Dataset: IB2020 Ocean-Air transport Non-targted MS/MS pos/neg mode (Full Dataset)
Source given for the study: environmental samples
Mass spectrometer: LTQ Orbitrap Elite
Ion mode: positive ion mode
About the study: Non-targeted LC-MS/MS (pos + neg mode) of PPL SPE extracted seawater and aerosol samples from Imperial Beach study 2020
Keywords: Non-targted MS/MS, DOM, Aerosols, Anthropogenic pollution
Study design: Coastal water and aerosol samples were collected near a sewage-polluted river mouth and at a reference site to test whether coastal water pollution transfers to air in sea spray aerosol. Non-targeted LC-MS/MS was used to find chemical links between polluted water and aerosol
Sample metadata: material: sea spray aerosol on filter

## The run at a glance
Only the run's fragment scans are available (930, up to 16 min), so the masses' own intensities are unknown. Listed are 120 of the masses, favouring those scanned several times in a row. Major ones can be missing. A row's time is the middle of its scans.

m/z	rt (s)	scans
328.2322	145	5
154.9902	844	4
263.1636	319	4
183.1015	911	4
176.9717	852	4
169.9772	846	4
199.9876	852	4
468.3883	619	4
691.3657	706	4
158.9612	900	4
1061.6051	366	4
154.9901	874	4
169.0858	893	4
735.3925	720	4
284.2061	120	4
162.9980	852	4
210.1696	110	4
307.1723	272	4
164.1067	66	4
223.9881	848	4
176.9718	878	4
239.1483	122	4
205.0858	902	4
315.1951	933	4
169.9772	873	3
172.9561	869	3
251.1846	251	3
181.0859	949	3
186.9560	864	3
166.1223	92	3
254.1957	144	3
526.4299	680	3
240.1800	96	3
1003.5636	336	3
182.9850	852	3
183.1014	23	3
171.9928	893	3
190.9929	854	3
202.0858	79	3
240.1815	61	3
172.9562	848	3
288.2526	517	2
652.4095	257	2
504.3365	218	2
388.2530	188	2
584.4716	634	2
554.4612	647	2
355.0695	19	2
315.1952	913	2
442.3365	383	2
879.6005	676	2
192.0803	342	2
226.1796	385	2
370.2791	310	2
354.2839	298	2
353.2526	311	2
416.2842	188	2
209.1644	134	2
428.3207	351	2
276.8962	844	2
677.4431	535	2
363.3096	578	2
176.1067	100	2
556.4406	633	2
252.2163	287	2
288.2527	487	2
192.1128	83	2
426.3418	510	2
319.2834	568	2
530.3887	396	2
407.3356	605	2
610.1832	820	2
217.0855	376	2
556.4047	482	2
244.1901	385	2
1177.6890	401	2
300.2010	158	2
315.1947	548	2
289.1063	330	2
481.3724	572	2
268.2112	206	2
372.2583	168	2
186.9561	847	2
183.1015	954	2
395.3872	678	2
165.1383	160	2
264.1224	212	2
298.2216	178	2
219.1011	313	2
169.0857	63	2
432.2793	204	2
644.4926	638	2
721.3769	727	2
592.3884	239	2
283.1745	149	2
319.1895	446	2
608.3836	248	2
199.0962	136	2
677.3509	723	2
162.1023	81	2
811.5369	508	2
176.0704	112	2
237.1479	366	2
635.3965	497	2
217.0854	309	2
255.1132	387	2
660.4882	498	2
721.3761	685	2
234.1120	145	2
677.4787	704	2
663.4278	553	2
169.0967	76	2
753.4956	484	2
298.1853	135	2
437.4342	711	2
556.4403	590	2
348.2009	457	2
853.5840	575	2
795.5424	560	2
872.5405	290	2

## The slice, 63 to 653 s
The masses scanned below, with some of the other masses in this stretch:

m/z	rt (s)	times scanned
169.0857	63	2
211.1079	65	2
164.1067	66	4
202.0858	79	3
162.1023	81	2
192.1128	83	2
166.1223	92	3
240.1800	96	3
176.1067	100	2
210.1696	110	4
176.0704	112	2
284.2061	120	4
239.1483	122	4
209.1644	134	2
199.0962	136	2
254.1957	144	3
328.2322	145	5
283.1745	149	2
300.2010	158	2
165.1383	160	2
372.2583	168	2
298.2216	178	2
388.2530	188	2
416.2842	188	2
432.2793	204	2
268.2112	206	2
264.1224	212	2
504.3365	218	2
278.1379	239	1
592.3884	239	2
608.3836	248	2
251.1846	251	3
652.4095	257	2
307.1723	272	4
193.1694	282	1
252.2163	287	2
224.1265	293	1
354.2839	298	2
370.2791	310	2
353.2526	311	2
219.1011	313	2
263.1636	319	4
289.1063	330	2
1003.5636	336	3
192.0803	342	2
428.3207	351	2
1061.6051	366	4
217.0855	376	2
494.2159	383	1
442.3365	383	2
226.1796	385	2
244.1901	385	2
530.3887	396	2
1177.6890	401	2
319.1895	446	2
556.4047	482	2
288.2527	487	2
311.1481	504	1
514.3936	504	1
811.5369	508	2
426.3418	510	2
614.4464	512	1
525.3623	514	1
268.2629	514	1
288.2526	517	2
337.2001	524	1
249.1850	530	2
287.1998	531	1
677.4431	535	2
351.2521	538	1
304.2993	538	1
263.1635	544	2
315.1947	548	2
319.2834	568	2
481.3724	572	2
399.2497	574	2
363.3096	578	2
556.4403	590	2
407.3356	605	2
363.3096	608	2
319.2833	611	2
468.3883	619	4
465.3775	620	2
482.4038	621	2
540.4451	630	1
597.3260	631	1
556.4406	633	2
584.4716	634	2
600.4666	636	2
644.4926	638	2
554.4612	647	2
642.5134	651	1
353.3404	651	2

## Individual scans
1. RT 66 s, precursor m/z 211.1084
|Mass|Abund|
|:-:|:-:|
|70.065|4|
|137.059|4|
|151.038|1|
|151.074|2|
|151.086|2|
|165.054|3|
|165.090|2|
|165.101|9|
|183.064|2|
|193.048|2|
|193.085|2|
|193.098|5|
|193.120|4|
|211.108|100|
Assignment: Precursor loses H2O to 193.098. Low-mass fragments fit 165.101 C9H13N2O+, 151.086 C8H11N2O+, 151.038 C8H7O3+, 137.059 C8H9O2+, 70.065 C4H8N+. Often a marker: 70.065 (proline immonium); isomers are possible.

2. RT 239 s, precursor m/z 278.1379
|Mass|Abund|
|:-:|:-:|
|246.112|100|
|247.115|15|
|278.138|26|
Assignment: C15H20NO4+; most likely C15H19NO4 as [M+H]+. No structure assigned.
Fragment ions: 246.112 = C14H16NO3+; 278.138 = C15H20NO4+ (precursor)

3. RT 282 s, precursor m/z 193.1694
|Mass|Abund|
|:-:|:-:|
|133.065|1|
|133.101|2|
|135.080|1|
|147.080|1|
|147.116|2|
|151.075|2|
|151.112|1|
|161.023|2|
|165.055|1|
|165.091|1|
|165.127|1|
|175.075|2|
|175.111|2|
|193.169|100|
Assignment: Low-mass fragments fit 147.116 C11H15+, 133.101 C10H13+.

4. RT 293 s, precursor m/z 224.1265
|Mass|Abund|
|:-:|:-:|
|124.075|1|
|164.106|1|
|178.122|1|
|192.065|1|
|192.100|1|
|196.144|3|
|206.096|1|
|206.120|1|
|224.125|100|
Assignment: Precursor loses CH4O to 192.100, C2H4O2 to 164.106. Low-mass fragments fit 124.075 C7H10NO+.

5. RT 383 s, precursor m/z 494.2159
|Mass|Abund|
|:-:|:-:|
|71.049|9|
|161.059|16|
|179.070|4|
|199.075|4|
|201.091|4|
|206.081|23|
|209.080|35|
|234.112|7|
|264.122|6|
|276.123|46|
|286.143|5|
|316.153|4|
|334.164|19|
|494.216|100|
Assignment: Tentative composition C28H32NO7+.
Fragment ions: 71.049 = C4H7O+; 161.059 = C10H9O2+; 179.070 = C10H11O3+; 199.075 = C13H11O2+; 201.091 = C13H13O2+; 206.081 = C11H12NO3+; 209.080 = C11H13O4+; 234.112 = C13H16NO3+; 264.122 = C14H18NO4+; 276.123 = C15H18NO4+; 286.143 = C17H20NO3+; 316.153 = C18H22NO4+; 334.164 = C18H24NO5+; 494.216 = C28H32NO7+ (precursor)

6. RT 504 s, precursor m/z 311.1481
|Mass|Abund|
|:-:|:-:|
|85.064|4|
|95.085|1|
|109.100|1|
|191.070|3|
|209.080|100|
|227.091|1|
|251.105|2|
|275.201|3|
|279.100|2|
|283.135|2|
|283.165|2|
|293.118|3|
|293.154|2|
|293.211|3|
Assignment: Tentative composition C16H23O6+.
Fragment ions: 209.080 = C11H13O4+

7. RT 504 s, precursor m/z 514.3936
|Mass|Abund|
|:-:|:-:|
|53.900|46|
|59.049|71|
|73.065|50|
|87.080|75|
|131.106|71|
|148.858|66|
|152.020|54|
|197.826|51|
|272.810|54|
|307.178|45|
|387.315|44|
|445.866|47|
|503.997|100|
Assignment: Ion formula C25H56NO9+; adduct and structure open. A better scan would help confirm this.

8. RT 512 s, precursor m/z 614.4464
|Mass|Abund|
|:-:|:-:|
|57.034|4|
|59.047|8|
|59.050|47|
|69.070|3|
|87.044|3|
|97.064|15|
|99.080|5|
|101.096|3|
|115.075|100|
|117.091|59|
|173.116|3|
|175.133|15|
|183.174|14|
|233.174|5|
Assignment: C30H64NO11+; most likely C30H60O11 as [M+NH4]+. No structure assigned. Likely class: Organooxygen compounds.
Ranked candidates for C30H60O11 [M+NH4]+: CC(O)COC(C)COC(C)COC(C)COC(C)COC(C)COC(C)COC(C)COC(C)COCC1CO1 (in silico) (13%); other (87%)
Fragment ions: 59.050 = C3H7O+; 97.064 = C6H9O+; 99.080 = C6H11O+; 115.075 = C6H11O2+; 117.091 = C6H13O2+; 175.133 = C9H19O3+; 183.174 = C12H23O+; 233.174 = C12H25O4+

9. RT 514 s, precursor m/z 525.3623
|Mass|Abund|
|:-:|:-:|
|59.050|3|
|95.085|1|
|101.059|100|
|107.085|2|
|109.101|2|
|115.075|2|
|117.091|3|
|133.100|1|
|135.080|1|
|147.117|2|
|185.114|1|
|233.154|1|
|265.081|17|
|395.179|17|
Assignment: Tentative composition C26H53O10+. This ion alone may not settle the call.
Fragment ions: 101.059 = C5H9O2+

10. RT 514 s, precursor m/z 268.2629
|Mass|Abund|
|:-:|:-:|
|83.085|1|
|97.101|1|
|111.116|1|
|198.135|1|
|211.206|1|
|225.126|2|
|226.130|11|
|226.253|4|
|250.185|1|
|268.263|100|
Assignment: Ion formula C17H34NO+; adduct and structure open. A better scan would help confirm this.

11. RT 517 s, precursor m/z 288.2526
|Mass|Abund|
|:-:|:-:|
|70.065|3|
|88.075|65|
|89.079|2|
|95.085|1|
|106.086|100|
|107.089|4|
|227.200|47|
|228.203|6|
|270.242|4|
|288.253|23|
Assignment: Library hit: Lauryl diethanolamide; C16H33NO3; [M+H]+; C(CCC)CCCCCCCC(=O)N(CCO)CCO. Chain, branch and double-bond positions are not determined. Class: Fatty Acyls.
Fragment ions: 70.065 = C4H8N+; 88.075 = C4H10NO+; 106.086 = C4H12NO2+; 227.200 = C14H27O2+; 270.242 = C16H32NO2+; 288.253 = C16H34NO3+ (precursor)

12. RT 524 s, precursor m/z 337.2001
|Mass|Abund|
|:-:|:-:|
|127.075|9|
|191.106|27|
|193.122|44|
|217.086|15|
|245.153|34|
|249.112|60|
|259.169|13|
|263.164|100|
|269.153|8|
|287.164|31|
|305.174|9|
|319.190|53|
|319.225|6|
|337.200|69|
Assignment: Ion formula C19H29O5+; adduct and structure open.
Fragment ions: 127.075 = C7H11O2+; 191.106 = C12H15O2+; 193.122 = C12H17O2+; 245.153 = C16H21O2+; 249.112 = C14H17O4+; 259.169 = C17H23O2+; 263.164 = C16H23O3+; 269.153 = C18H21O2+; 287.164 = C18H23O3+; 305.174 = C18H25O4+; 337.200 = C19H29O5+ (precursor)

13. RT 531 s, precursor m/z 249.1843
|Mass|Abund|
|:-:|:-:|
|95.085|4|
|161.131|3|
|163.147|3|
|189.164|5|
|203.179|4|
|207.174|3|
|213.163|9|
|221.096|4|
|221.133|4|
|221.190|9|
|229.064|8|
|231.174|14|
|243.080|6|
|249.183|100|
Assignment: Ion formula C16H25O2+; adduct and structure open.
Fragment ions: 95.085 = C7H11+; 161.131 = C12H17+; 163.147 = C12H19+; 189.164 = C14H21+; 203.179 = C15H23+; 207.174 = C14H23O+; 213.163 = C16H21+; 221.190 = C15H25O+; 231.174 = C16H23O+; 249.183 = C16H25O2+ (precursor)

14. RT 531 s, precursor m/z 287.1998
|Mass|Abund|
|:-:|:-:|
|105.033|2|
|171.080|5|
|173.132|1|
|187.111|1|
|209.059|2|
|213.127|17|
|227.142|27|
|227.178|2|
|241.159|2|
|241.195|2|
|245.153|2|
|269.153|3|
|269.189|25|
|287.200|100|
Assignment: C19H27O2+; most likely C19H26O2 as [M+H]+. No structure assigned. Likely class: Prenol lipids.
Ranked candidates for C19H26O2 [M+H]+: 19-Nor-4-hydroxyabieta-8,11,13-trien-7-one, CC(C)c1ccc2c(c1)C(=O)CC1C(C)(O)CCCC21C (40%); 1,12-dihydroxy-20-norabieta-5(10),8,11,13-tetraene, CC(C)c1cc2c(cc1O)C1=C(CC2)C(C)(C)CCC1O (10%); COc1cc2c(cc1C(C)C)C=C1C(C)(O)CCCC12C (6%); other (44%)
Fragment ions: 105.033 = C7H5O+; 171.080 = C12H11O+; 173.132 = C13H17+; 187.111 = C13H15O+; 213.127 = C15H17O+; 227.142 = C16H19O+; 227.178 = C17H23+; 241.159 = C17H21O+; 241.195 = C18H25+; 245.153 = C16H21O2+; 269.189 = C19H25O+; 287.200 = C19H27O2+ (precursor)

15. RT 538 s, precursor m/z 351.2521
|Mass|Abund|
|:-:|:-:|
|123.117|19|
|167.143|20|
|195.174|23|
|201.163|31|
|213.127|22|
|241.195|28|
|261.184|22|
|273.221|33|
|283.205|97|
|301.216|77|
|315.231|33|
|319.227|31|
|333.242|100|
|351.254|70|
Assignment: C21H35O4+; most likely C21H34O4 as [M+H]+. No structure assigned. Likely class: Prenol lipids.
Fragment ions: 123.117 = C9H15+; 167.143 = C11H19O+; 195.174 = C13H23O+; 201.163 = C15H21+; 241.195 = C18H25+; 261.184 = C17H25O2+; 273.221 = C19H29O+; 283.205 = C20H27O+; 301.216 = C20H29O2+; 315.231 = C21H31O2+; 319.227 = C20H31O3+; 333.242 = C21H33O3+; 351.254 = C21H35O4+ (precursor)

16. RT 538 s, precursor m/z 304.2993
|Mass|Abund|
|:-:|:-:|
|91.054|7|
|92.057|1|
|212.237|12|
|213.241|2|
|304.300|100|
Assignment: Benzododecinium, CCCCCCCCCCCC[N+](C)(C)Cc1ccccc1 or a close isomer (C21H38N, [M]+). Likely class: Benzene and substituted derivatives.
Fragment ions: 91.054 = C7H7+; 212.237 = C14H30N+; 304.300 = C21H38N+ (precursor)

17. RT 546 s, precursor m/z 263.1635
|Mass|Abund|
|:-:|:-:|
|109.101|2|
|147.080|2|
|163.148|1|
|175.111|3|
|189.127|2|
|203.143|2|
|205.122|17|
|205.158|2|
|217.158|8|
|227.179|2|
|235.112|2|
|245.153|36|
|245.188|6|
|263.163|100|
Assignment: Ion formula C16H23O3+; adduct and structure open.
Fragment ions: 109.101 = C8H13+; 147.080 = C10H11O+; 175.111 = C12H15O+; 189.127 = C13H17O+; 203.143 = C14H19O+; 205.122 = C13H17O2+; 205.158 = C14H21O+; 217.158 = C15H21O+; 245.153 = C16H21O2+; 263.163 = C16H23O3+ (precursor)

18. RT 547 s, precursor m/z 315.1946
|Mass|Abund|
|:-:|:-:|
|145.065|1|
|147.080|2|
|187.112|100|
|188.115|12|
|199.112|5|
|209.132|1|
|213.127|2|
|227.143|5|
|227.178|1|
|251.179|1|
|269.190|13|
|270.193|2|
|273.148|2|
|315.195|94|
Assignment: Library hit: 1,4a-dimethyl-9-oxo-7-propan-2-yl-3,4,10,10a-tetrahydro-2H-phenanthrene-1-carboxylic acid; C20H26O3; [M+H]+; CC(C)c1ccc2c(c1)C(=O)CC1C(C)(C(=O)O)CCCC21C. Belongs to Lipids and lipid-like molecules / Prenol lipids.
Fragment ions: 145.065 = C10H9O+; 147.080 = C10H11O+; 187.112 = C13H15O+; 199.112 = C14H15O+; 209.132 = C16H17+; 213.127 = C15H17O+; 227.143 = C16H19O+; 227.178 = C17H23+; 251.179 = C19H23+; 269.190 = C19H25O+; 273.148 = C17H21O3+; 315.195 = C20H27O3+ (precursor)

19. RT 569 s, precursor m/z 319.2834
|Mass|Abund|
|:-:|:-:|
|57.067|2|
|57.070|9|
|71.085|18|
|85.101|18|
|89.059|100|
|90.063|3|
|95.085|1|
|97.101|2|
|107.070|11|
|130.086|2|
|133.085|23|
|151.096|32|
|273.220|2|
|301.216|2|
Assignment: [M+H]+ of Triethylene Glycol Monododecyl Ether (C18H38O4); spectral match. CCCCCCCCCCCCOCCOCCOCCO Branching and double-bond position are not determined by this spectrum.
Fragment ions: 57.070 = C4H9+; 71.085 = C5H11+; 85.101 = C6H13+; 97.101 = C7H13+; 107.070 = C4H11O3+; 151.096 = C6H15O4+

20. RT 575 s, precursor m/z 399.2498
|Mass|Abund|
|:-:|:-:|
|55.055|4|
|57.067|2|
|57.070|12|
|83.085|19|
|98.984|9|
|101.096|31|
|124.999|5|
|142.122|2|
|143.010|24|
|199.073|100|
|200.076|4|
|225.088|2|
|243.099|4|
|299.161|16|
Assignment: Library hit: Tri(butoxyethyl)phosphate; C18H39O7P; [M+H]+; CCCCOCCOP(=O)(OCCOCCCC)OCCOCCCC. Class: Organic phosphoric acids and derivatives.
Fragment ions: 57.070 = C4H9+; 83.085 = C6H11+; 98.984 = H4O4P+; 101.096 = C6H13O+; 124.999 = C2H6O4P+; 143.010 = C2H8O5P+; 199.073 = C6H16O5P+; 225.088 = C8H18O5P+; 243.099 = C8H20O6P+; 299.161 = C12H28O6P+

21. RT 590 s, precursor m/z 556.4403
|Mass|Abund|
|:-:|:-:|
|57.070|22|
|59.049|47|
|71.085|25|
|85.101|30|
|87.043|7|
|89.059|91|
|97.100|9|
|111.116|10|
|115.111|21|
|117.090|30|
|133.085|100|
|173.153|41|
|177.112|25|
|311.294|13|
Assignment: C28H62NO9+; most likely C28H58O9 as [M+NH4]+. No structure assigned. Likely class: Organooxygen compounds.
Fragment ions: 57.070 = C4H9+; 59.049 = C3H7O+; 71.085 = C5H11+; 85.101 = C6H13+; 87.043 = C4H7O2+; 89.059 = C4H9O2+; 97.100 = C7H13+; 111.116 = C8H15+; 115.111 = C7H15O+; 117.090 = C6H13O2+; 133.085 = C6H13O3+; 173.153 = C10H21O2+; 177.112 = C8H17O4+

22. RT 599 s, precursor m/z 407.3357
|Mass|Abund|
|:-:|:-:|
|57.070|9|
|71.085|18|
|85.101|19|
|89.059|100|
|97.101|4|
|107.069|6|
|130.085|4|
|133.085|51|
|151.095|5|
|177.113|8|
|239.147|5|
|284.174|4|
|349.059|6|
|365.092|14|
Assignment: Tentative: Laureth-5 (C22H46O6, [M+H]+), CCCCCCCCCCCCOCCOCCOCCOCCOCCO, or a close isomer. Branching and double-bond position are not determined by this spectrum. Class: Organooxygen compounds.
Fragment ions: 57.070 = C4H9+; 71.085 = C5H11+; 85.101 = C6H13+; 97.101 = C7H13+; 151.095 = C6H15O4+; 239.147 = C10H23O6+

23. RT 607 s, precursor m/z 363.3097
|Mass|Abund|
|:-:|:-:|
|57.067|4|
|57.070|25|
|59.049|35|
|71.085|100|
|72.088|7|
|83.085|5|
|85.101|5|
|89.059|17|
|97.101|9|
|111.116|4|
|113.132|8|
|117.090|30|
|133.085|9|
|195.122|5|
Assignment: C20H43O5+; most likely C20H42O5 as [M+H]+. No structure assigned. Likely class: Organooxygen compounds.
Ranked candidates for C20H42O5 [M+H]+: CCCCC(CC)COCC(C)OCC(C)OCC(C)OCC(C)O (17%); CCCCCCCCOCC(C)OCC(C)OCC(C)OCC(C)O (14%); 3,6,9,12-Tetraoxatetracosan-1-ol, CCCCCCCCCCCCOCCOCCOCCOCCO (7%); 2-[2-[2-(2-octoxypropoxy)propoxy]propoxy]propan-1-ol, CCCCCCCCOC(C)COC(C)COC(C)COC(C)CO (4%); CCCCC(CC)COC(C)COC(C)COC(C)COC(C)CO (3%); other (55%)
Fragment ions: 57.070 = C4H9+; 59.049 = C3H7O+; 71.085 = C5H11+; 83.085 = C6H11+; 85.101 = C6H13+; 97.101 = C7H13+; 111.116 = C8H15+; 113.132 = C8H17+; 117.090 = C6H13O2+; 195.122 = C8H19O5+

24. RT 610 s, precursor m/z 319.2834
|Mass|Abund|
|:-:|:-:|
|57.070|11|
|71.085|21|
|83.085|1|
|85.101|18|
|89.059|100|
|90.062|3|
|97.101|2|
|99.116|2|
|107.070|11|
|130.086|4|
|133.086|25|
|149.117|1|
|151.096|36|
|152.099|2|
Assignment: C18H38O4, seen as [M+H]+. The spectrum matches Triethylene Glycol Monododecyl Ether, CCCCCCCCCCCCOCCOCCOCCO (MSI level 2). Branching and double-bond position are not determined by this spectrum.
Fragment ions: 57.070 = C4H9+; 71.085 = C5H11+; 85.101 = C6H13+; 97.101 = C7H13+; 99.116 = C7H15+; 107.070 = C4H11O3+; 151.096 = C6H15O4+

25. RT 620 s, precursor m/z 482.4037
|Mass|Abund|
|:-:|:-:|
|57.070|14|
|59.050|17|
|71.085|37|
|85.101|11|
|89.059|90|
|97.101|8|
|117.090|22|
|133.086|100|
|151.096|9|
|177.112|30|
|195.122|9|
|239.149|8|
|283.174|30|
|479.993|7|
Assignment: C25H56NO7+; most likely C25H52O7 as [M+NH4]+. No structure assigned. Likely class: Organooxygen compounds.
Fragment ions: 57.070 = C4H9+; 59.050 = C3H7O+; 71.085 = C5H11+; 85.101 = C6H13+; 97.101 = C7H13+; 117.090 = C6H13O2+; 151.096 = C6H15O4+; 195.122 = C8H19O5+; 239.149 = C10H23O6+; 283.174 = C12H27O7+

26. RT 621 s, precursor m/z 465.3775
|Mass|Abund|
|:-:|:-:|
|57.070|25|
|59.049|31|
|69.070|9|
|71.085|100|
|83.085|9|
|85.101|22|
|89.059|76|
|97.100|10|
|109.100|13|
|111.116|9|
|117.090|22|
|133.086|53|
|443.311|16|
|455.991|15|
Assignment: Comes out with scan 25, and the two masses fit one molecule, C25H52O7, as [M+NH4]+ there and [M+H]+ here. That would make the ion C25H53O7+.
Ranked candidates for C25H52O7 [M+H]+: CCCCCCCCCCCCCOCCOCCOCCOCCOCCOCCO (19%); CCCCCCCCCCCCOCC(C)OCCOCCOCCOCCOCCO (in silico) (4%); other (77%)
Fragment ions: 57.070 = C4H9+; 59.049 = C3H7O+; 69.070 = C5H9+; 71.085 = C5H11+; 83.085 = C6H11+; 85.101 = C6H13+; 97.100 = C7H13+; 109.100 = C8H13+; 111.116 = C8H15+; 117.090 = C6H13O2+

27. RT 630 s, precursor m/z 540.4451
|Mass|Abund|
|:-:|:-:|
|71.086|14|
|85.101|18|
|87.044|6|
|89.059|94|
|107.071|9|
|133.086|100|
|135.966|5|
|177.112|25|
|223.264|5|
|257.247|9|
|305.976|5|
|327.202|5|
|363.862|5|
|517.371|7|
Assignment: [M+NH4]+ of C28H58O8; a weak lead is CCCCCCCCCCCCCCOCCOCCOCCOCCOCCOCCOCCO or something close to it. Likely class: Organooxygen compounds.
Fragment ions: 71.086 = C5H11+; 85.101 = C6H13+; 87.044 = C4H7O2+; 107.071 = C4H11O3+; 257.247 = C16H33O2+

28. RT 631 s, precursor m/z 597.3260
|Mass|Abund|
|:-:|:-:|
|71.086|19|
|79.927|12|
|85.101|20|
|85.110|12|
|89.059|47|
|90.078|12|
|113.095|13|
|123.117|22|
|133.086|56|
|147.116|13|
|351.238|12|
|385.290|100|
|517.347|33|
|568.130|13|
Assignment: Low-mass fragments fit 147.116 C11H15+, 133.086 C6H13O3+, 123.117 C9H15+, 89.059 C4H9O2+, 85.101 C6H13+, 71.086 C5H11+. Often a marker: 133.086 (polyethylene glycol unit), 89.059 (polyethylene glycol unit); isomers are possible.

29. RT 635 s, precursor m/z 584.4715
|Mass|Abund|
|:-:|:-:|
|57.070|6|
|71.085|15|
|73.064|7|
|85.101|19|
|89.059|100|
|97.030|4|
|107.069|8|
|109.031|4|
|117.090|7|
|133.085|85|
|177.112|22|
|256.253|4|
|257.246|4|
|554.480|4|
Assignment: C30H66NO9+; most likely C30H62O9 as [M+NH4]+. No structure assigned. Likely class: Organooxygen compounds.
Ranked candidates for C30H62O9 [M+NH4]+: CCCCCCCCCCCCCCOCCOCCOCCOCCOCCOCCOCCOCCO (53%); other (47%)
Fragment ions: 57.070 = C4H9+; 71.085 = C5H11+; 73.064 = C4H9O+; 85.101 = C6H13+; 89.059 = C4H9O2+; 107.069 = C4H11O3+; 117.090 = C6H13O2+; 133.085 = C6H13O3+; 177.112 = C8H17O4+; 257.246 = C16H33O2+

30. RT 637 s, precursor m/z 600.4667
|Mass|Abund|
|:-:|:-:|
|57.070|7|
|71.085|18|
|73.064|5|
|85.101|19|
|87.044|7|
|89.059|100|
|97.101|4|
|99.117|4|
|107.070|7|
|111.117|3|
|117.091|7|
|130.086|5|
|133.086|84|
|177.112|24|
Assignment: [M+NH4]+ of Polidocanol (C30H62O10); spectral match. CCCCCCCCCCCCOCCOCCOCCOCCOCCOCCOCCOCCOCCO Branching and double-bond position are not determined by this spectrum. Belongs to Organic oxygen compounds / Organooxygen compounds.
Fragment ions: 57.070 = C4H9+; 71.085 = C5H11+; 73.064 = C4H9O+; 85.101 = C6H13+; 87.044 = C4H7O2+; 89.059 = C4H9O2+; 97.101 = C7H13+; 99.117 = C7H15+; 107.070 = C4H11O3+; 111.117 = C8H15+; 117.091 = C6H13O2+; 133.086 = C6H13O3+; 177.112 = C8H17O4+

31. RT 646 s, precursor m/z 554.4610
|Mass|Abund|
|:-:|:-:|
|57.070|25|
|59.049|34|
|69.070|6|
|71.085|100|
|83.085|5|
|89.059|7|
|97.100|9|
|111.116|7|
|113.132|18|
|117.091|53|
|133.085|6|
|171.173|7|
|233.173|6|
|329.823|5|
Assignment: C29H64NO8+; most likely C29H60O8 as [M+NH4]+. No structure assigned. Likely class: Organooxygen compounds.
Ranked candidates for C29H60O8 [M+NH4]+: CCCCCCCCOCC(C)OCC(C)OCC(C)OCC(C)OCC(C)OCC(C)OCC(C)O (in silico) (14%); CCCCC(CC)COCC(C)OCC(C)OCC(C)OCC(C)OCC(C)OCC(C)OCC(C)O (in silico) (6%); other (80%)
Fragment ions: 57.070 = C4H9+; 59.049 = C3H7O+; 69.070 = C5H9+; 71.085 = C5H11+; 83.085 = C6H11+; 97.100 = C7H13+; 111.116 = C8H15+; 113.132 = C8H17+; 117.091 = C6H13O2+; 171.173 = C11H23O+; 233.173 = C12H25O4+

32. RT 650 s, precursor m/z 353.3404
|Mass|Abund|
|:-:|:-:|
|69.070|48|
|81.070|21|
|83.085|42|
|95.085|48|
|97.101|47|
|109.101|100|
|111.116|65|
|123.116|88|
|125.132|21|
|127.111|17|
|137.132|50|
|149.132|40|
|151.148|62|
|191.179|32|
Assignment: C23H45O2+; most likely C23H44O2 as [M+H]+. No structure assigned.
Fragment ions: 69.070 = C5H9+; 81.070 = C6H9+; 83.085 = C6H11+; 95.085 = C7H11+; 97.101 = C7H13+; 109.101 = C8H13+; 111.116 = C8H15+; 123.116 = C9H15+; 125.132 = C9H17+; 127.111 = C8H15O+; 137.132 = C10H17+; 149.132 = C11H17+; 151.148 = C11H19+; 191.179 = C14H23+

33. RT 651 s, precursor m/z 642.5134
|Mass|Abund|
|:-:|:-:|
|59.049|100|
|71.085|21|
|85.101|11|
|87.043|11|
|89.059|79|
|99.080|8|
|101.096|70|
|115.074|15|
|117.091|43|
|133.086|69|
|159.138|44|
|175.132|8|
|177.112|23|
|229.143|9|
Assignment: C33H72NO10+; most likely C33H68O10 as [M+NH4]+. No structure assigned. Likely class: Organooxygen compounds.
Fragment ions: 59.049 = C3H7O+; 71.085 = C5H11+; 85.101 = C6H13+; 87.043 = C4H7O2+; 89.059 = C4H9O2+; 99.080 = C6H11O+; 101.096 = C6H13O+; 115.074 = C6H11O2+; 117.091 = C6H13O2+; 133.086 = C6H13O3+; 159.138 = C9H19O2+; 175.132 = C9H19O3+; 177.112 = C8H17O4+; 229.143 = C12H21O4+

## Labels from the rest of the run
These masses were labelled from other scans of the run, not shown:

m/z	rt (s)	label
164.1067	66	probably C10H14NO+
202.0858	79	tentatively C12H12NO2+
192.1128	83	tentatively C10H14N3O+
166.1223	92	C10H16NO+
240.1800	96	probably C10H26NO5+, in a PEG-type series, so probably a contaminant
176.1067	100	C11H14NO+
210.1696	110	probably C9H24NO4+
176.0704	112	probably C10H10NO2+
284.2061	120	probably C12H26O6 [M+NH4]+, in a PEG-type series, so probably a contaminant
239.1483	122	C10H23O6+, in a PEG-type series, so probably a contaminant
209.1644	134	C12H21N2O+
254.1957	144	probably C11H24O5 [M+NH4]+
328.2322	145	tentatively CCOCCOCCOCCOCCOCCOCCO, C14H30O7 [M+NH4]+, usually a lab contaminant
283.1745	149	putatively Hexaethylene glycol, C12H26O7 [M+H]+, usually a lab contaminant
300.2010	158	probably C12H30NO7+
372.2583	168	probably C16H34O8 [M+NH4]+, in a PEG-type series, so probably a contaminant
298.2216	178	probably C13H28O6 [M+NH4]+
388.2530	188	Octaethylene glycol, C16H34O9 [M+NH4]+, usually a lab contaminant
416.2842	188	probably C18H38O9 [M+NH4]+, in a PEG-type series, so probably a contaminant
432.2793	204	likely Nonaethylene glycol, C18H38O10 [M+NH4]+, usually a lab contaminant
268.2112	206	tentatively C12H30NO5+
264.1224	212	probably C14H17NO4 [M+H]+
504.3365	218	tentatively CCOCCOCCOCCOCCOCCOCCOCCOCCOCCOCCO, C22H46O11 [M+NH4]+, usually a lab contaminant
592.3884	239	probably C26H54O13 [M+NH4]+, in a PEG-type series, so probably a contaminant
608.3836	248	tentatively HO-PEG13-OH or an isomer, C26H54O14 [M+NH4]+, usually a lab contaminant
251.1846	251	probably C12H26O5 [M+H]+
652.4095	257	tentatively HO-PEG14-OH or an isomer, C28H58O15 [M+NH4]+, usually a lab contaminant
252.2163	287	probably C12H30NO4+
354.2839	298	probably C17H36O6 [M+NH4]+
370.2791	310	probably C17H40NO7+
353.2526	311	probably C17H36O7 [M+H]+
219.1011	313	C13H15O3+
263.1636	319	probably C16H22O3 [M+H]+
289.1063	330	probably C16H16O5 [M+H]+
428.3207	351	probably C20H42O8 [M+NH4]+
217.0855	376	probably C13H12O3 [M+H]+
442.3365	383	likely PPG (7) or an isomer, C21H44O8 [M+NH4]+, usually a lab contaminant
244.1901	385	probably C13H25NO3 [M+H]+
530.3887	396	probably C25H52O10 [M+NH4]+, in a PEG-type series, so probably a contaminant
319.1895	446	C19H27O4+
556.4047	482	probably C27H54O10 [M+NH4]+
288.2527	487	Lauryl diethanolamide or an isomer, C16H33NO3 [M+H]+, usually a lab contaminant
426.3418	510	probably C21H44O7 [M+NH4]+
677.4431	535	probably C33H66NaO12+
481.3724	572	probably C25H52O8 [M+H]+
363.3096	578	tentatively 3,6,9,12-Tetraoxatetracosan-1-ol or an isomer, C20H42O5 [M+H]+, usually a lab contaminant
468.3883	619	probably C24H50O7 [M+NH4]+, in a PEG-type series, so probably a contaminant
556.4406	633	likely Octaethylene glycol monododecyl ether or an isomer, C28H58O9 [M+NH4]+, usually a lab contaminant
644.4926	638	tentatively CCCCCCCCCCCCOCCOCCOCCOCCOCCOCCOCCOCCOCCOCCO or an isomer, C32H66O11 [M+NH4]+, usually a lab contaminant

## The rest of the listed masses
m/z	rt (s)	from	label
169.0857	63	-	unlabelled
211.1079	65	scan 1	unlabelled
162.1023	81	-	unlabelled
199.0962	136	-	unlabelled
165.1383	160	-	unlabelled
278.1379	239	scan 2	probably C15H19NO4 [M+H]+
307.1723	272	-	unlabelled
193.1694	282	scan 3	unlabelled
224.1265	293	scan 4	unlabelled
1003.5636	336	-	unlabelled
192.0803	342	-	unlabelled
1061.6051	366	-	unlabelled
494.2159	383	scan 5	tentatively C28H32NO7+
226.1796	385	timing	probably [M+H-H2O]+ of the molecule that gives 244.1901 (C13H25NO3)
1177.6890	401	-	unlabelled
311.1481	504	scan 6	tentatively C16H23O6+
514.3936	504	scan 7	probably C25H56NO9+
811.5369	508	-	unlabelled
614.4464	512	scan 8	probably C30H60O11 [M+NH4]+
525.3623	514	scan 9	tentatively C26H53O10+
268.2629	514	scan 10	probably C17H34NO+
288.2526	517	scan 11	putatively Lauryl diethanolamide or an isomer, C16H33NO3 [M+H]+, usually a lab contaminant
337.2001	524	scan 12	C19H29O5+
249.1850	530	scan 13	C16H25O2+
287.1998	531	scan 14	probably C19H26O2 [M+H]+
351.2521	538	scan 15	probably C21H34O4 [M+H]+
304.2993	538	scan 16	Benzododecinium or an isomer, C21H38N [M]+, usually a lab contaminant
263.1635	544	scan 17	C16H23O3+
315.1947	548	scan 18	putatively 1,4a-dimethyl-9-oxo-7-propan-2-yl-3,4,10,10a-tetrahydro-2H-phenanthrene-1-carboxylic acid, C20H26O3 [M+H]+
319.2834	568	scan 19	putatively Triethylene Glycol Monododecyl Ether or an isomer, C18H38O4 [M+H]+, usually a lab contaminant
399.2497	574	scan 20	putatively Tri(butoxyethyl)phosphate, C18H39O7P [M+H]+, usually a lab contaminant
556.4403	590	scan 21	probably C28H58O9 [M+NH4]+, in a PEG-type series, so probably a contaminant
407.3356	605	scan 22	tentatively Laureth-5 or an isomer, C22H46O6 [M+H]+, usually a lab contaminant
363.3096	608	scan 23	probably C20H42O5 [M+H]+
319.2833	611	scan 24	putatively Triethylene Glycol Monododecyl Ether or an isomer, C18H38O4 [M+H]+, usually a lab contaminant
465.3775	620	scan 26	probably C25H52O7 [M+H]+
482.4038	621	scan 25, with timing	probably [M+NH4]+ of the molecule that gives 465.3775 (C25H52O7)
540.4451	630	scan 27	tentatively CCCCCCCCCCCCCCOCCOCCOCCOCCOCCOCCOCCO or an isomer, C28H58O8 [M+NH4]+, usually a lab contaminant
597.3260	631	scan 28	unlabelled
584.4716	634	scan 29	probably C30H62O9 [M+NH4]+
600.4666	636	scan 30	putatively Polidocanol or an isomer, C30H62O10 [M+NH4]+, usually a lab contaminant
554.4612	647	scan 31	probably C29H60O8 [M+NH4]+
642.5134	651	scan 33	probably C33H68O10 [M+NH4]+
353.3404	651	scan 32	probably C23H44O2 [M+H]+

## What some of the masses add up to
- At 385 s, 2 masses probably come from one molecule, C13H25NO3: 244.1901 [M+H]+ and 226.1796 [M+H-H2O]+.
- At 620 s, 2 masses probably come from one molecule, C25H52O7: 465.3775 [M+H]+ and 482.4038 [M+NH4]+.